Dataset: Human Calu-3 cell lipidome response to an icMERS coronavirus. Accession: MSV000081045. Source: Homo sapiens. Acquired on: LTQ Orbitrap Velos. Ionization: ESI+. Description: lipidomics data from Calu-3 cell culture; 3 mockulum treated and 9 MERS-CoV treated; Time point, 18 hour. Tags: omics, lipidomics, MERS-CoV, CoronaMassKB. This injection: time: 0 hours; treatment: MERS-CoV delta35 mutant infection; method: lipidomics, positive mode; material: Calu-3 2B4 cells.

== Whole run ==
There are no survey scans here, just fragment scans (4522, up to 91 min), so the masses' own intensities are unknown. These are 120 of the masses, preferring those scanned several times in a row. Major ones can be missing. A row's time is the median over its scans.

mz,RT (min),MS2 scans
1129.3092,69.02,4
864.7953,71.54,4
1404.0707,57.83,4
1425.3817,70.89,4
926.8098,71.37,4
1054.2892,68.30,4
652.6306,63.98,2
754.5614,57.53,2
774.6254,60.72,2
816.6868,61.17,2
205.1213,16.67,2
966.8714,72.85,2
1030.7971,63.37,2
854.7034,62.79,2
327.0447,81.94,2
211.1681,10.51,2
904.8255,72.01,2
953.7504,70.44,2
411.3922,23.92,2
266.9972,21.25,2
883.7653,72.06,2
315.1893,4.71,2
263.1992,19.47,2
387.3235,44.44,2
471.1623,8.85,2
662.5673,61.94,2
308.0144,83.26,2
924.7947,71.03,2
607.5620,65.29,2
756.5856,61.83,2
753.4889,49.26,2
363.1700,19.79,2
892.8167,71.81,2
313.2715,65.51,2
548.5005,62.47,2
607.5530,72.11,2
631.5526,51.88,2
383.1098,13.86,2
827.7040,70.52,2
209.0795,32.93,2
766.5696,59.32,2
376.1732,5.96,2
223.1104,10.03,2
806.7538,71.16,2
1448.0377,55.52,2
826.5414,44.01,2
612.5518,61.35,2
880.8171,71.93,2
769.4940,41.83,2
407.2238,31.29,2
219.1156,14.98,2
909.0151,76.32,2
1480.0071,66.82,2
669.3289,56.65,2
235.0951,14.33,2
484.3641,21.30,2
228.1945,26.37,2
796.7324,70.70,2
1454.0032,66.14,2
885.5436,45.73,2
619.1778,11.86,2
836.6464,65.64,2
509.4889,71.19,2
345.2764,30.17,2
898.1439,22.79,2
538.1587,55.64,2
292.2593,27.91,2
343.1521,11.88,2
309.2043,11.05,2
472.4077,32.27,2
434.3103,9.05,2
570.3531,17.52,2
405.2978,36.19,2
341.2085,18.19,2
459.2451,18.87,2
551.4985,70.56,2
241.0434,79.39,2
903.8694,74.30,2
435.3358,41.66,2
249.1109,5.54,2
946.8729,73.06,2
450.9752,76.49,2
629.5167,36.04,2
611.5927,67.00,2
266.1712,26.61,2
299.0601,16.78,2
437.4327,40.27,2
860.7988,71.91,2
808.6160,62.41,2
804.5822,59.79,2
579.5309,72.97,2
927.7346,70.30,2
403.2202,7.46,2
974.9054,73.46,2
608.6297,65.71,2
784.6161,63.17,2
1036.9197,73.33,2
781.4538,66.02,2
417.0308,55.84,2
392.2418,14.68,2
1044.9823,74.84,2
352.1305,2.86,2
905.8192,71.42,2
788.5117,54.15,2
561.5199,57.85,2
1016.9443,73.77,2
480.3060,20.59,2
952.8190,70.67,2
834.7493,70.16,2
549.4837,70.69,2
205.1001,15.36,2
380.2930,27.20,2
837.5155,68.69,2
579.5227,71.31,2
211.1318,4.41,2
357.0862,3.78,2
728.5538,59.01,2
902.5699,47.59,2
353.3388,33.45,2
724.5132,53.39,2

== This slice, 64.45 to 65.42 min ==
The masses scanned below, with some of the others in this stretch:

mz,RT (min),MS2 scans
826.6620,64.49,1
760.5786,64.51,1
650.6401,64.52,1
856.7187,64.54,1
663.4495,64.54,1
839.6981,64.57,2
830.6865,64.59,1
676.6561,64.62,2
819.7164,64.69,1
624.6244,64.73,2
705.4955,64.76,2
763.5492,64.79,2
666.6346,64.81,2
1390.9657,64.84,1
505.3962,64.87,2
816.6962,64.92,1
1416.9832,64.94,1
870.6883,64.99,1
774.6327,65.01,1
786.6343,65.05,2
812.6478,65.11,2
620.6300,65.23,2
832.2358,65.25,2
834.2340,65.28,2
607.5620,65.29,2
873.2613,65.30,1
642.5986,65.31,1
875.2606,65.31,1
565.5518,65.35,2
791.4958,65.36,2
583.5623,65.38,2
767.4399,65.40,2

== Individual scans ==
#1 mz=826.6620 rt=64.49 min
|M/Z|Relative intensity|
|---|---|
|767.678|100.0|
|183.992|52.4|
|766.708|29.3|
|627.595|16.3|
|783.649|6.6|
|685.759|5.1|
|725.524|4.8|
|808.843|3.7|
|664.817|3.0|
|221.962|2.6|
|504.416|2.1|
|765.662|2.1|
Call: Best ion formula, uncertain: C48H93NO7P+. This ion alone may not settle the call.

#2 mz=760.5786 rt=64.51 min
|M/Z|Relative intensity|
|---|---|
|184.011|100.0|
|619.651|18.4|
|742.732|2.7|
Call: Best ion formula, uncertain: C42H83NO8P+. This scan alone may not settle the call.

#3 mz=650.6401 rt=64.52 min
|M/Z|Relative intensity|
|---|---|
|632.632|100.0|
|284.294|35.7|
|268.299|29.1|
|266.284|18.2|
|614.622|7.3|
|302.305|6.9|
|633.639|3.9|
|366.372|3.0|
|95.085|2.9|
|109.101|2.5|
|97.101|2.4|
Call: Tentatively the lipid Cer 42:1;O2 (C42H83NO3, [M+H]+). Estimated probability 0.67.
Peak assignments:
  266.284 = C18H36N+
  268.299 = C18H38N+
  284.294 = C18H38NO+
  302.305 = C18H40NO2+
  614.622 = C42H80NO+
  632.632 = C42H82NO2+

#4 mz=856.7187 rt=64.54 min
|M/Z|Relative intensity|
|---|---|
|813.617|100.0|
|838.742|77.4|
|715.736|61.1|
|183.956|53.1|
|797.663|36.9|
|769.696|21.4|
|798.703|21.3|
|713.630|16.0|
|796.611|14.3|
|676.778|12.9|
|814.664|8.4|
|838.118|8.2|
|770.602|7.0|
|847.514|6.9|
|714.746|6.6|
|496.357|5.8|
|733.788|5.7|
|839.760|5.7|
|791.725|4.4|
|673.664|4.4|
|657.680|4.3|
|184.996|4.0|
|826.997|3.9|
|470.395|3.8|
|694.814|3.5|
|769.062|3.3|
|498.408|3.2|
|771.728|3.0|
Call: Best ion formula, uncertain: C50H98NO9+. This scan alone may not settle the call. Some main peaks are unassigned, so the spectrum may be mixed.

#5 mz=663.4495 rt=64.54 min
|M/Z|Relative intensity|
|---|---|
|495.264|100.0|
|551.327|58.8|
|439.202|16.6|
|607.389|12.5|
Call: Tris(2,4-di-tert-butylphenyl)phosphate, C42H63O4P, [M+H]+, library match (level 2). SMILES CC(C)(C)c1ccc(OP(=O)(Oc2ccc(C(C)(C)C)cc2C(C)(C)C)Oc2ccc(C(C)(C)C)cc2C(C)(C)C)c(C(C)(C)C)c1. Class: Organic phosphoric acids and derivatives.
Peak assignments:
  439.202 = C26H32O4P+
  495.264 = C30H40O4P+
  551.327 = C34H48O4P+
  607.389 = C38H56O4P+

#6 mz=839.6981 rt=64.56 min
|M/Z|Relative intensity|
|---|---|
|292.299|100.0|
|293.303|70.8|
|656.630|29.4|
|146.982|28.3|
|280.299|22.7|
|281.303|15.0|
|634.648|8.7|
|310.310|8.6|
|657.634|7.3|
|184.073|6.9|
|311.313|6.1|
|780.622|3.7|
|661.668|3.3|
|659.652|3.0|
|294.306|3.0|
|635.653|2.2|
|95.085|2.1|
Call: Tentatively the lipid SM 42:0;O2 (C47H97N2O6P, [M+Na]+). Estimated probability 0.58.
Peak assignments:
  146.982 = C2H5NaO4P+
  280.299 = C19H38N+
  292.299 = C20H38N+
  310.310 = C20H40NO+
  634.648 = C42H84NO2+

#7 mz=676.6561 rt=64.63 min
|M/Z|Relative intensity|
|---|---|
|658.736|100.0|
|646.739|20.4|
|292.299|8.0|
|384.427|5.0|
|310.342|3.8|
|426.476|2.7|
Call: Ion formula C44H86NO3+; adduct and structure open. This scan alone may not settle the call. Some main peaks are unassigned, so the spectrum may be mixed.

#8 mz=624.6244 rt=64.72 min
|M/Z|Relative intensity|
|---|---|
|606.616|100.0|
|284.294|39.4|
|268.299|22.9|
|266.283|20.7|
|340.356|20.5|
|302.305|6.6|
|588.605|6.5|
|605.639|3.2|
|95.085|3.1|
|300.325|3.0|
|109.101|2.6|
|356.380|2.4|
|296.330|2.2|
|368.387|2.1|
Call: Ion C40H82NO3+, likely [M+H]+ of C40H81NO3; structure open. Estimated probability 0.96. Likely class: Sphingolipids.
Peak assignments:
  266.283 = C18H36N+
  268.299 = C18H38N+
  284.294 = C18H38NO+
  302.305 = C18H40NO2+
  340.356 = C22H46NO+
  588.605 = C40H78NO+
  606.616 = C40H80NO2+

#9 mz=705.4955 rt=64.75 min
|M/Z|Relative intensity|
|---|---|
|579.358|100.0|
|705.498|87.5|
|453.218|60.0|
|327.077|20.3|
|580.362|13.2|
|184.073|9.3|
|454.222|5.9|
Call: Best ion formula, uncertain: C45H70O4P+. This scan alone may not settle the call. Estimated probability 0.71.
Structure candidates for C45H69O4P [M+H]+, most likely first:
  tris(4-nonylphenyl) phosphate, CCCCCCCCCc1ccc(OP(=O)(Oc2ccc(CCCCCCCCC)cc2)Oc2ccc(CCCCCCCCC)cc2)cc1, p=0.05
  tris(2-nonylphenyl) phosphate, CCCCCCCCCc1ccccc1OP(=O)(Oc1ccccc1CCCCCCCCC)Oc1ccccc1CCCCCCCCC, p=0.05
  something else, p=0.90
Peak assignments:
  327.077 = C18H16O4P+
  453.218 = C27H34O4P+
  579.358 = C36H52O4P+
  705.498 = C45H70O4P+ (precursor)

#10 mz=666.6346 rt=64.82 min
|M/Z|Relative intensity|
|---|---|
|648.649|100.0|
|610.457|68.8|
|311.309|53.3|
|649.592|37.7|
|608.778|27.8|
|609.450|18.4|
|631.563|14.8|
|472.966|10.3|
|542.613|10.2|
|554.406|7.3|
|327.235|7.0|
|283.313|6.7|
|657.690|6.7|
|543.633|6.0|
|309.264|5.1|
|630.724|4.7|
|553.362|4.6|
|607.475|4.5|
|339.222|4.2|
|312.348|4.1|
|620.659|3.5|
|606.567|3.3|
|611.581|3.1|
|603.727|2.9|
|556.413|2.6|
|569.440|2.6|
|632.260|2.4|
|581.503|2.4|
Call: Best ion formula, uncertain: C42H84NO4+. Some main peaks are unassigned, so the spectrum may be mixed.

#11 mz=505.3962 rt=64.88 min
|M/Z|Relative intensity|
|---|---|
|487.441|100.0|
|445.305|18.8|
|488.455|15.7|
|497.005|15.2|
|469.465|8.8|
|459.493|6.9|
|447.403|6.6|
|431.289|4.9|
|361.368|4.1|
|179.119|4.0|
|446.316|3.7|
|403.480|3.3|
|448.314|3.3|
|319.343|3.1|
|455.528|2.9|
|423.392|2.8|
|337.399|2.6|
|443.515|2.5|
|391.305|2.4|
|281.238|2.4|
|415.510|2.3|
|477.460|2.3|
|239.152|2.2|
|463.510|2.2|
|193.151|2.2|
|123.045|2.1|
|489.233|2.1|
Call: Best ion formula, uncertain: C30H53N2O4+. This scan alone may not settle the call.

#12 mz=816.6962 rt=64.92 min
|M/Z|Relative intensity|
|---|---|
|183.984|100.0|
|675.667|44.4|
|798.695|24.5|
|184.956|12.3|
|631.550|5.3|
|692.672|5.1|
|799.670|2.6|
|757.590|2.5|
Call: Best ion formula, uncertain: C47H96N2O6P+. The selected precursor is its M+1 isotope peak.

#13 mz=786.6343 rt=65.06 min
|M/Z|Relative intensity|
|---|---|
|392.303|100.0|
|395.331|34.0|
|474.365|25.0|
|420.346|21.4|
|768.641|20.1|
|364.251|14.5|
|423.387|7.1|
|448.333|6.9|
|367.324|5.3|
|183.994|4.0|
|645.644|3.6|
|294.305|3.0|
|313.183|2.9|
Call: Tentatively the lipid PE O-40:2 (C45H88NO7P, [M+H]+). This scan alone may not settle the call. Estimated probability 0.55.
Peak assignments:
  395.331 = C28H43O+
  420.346 = C26H46NO3+

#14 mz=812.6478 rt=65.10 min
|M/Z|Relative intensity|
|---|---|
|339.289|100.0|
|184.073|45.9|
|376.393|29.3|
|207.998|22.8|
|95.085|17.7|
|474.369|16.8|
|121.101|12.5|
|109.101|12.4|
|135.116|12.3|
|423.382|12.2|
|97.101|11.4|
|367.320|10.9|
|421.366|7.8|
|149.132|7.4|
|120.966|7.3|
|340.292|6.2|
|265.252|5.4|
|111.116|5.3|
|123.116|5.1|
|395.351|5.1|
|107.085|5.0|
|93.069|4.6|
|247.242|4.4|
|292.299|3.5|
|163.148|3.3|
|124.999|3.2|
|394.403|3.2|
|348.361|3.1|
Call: Ion C47H91NO7P+, likely [M+H]+ of C47H90NO7P; structure open. Estimated probability 0.96. Likely class: Glycerophospholipids.
Peak assignments:
  93.069 = C7H9+
  95.085 = C7H11+
  97.101 = C7H13+
  107.085 = C8H11+
  109.101 = C8H13+
  111.116 = C8H15+
  121.101 = C9H13+
  123.116 = C9H15+
  135.116 = C10H15+
  149.132 = C11H17+
  184.073 = C5H15NO4P+
  247.242 = C18H31+
  265.252 = C18H33O+
  339.289 = C21H39O3+
  367.320 = C23H43O3+
  376.393 = C26H50N+
  395.351 = C25H47O3+
  421.366 = C27H49O3+
  423.382 = C27H51O3+
  474.369 = C26H53NO4P+

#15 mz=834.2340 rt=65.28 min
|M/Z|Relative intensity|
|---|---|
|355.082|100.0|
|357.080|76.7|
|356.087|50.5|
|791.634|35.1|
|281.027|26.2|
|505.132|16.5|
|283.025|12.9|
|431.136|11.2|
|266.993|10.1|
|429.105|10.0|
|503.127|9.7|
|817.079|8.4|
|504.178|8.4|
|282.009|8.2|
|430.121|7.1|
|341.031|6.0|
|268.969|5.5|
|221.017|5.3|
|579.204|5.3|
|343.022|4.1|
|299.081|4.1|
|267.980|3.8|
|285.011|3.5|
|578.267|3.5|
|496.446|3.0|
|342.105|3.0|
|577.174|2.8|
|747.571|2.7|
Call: Likely siloxane background ion. This scan alone may not settle the call. Estimated probability 0.93.

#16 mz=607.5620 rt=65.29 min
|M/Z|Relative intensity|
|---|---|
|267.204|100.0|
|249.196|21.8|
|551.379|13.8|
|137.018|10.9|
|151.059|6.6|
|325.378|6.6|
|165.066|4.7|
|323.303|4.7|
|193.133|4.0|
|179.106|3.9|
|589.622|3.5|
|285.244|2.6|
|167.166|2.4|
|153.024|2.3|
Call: Ion formula C39H75O4+; adduct and structure open. This scan alone may not settle the call.

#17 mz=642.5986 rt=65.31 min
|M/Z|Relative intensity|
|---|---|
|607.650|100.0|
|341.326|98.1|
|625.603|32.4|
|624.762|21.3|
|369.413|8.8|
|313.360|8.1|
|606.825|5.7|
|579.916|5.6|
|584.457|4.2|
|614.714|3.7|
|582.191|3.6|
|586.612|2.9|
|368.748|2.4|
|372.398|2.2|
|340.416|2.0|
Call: Best ion formula, uncertain: C39H80NO5+. This scan alone may not settle the call.

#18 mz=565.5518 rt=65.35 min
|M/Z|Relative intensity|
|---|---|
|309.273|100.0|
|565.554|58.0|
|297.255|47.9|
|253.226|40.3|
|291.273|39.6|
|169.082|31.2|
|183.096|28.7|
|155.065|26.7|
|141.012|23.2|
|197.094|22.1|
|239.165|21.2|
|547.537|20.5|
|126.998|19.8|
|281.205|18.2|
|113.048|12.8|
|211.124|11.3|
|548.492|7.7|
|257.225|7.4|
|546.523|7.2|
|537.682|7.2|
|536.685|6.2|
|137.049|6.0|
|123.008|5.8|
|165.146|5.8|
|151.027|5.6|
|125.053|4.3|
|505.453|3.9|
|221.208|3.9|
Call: Best ion formula, uncertain: C37H73O3+. This ion alone may not settle the call. Some main peaks are unassigned, so the spectrum may be mixed.

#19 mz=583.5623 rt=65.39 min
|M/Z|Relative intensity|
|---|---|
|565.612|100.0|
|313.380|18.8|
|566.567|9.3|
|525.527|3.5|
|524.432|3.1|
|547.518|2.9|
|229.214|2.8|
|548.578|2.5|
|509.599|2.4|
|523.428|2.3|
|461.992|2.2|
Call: Best ion formula, uncertain: C37H75O4+. This scan alone may not settle the call.

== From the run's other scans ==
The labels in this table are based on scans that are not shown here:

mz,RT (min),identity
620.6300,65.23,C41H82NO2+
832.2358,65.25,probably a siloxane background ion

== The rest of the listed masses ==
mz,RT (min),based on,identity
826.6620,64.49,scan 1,tentatively C48H93NO7P+
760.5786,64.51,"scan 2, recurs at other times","tentatively C42H83NO8P+ (perhaps background, or a peak's tail)"
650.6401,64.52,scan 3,"tentatively Cer 42:1;O2, C42H83NO3 [M+H]+"
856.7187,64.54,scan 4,tentatively C50H98NO9+ (the spectrum may be mixed)
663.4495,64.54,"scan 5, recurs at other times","putatively Tris(2,4-di-tert-butylphenyl)phosphate, C42H63O4P [M+H]+, usually a lab contaminant (perhaps background, or a peak's tail)"
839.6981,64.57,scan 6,"tentatively SM 42:0;O2, C47H97N2O6P [M+Na]+"
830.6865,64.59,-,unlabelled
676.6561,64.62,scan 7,probably C44H86NO3+ (the spectrum may be mixed)
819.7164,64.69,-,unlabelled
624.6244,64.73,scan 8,probably C40H81NO3 [M+H]+
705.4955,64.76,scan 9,tentatively C45H70O4P+
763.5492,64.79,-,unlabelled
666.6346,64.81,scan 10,tentatively C42H84NO4+ (the spectrum may be mixed)
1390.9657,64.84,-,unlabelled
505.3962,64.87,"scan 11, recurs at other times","tentatively C30H53N2O4+ (perhaps background, or a peak's tail)"
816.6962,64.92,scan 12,perhaps an isotope peak of C47H96N2O6P+
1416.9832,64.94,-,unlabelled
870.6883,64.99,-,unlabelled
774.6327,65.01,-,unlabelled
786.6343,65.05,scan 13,"tentatively PE O-40:2, C45H88NO7P [M+H]+"
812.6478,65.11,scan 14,probably C47H90NO7P [M+H]+
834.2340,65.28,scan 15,probably a siloxane background ion
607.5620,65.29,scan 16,probably C39H75O4+
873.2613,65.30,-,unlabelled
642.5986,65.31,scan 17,tentatively C39H80NO5+
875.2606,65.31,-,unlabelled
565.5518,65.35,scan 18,tentatively C37H73O3+ (the spectrum may be mixed)
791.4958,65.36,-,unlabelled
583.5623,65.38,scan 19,tentatively C37H75O4+
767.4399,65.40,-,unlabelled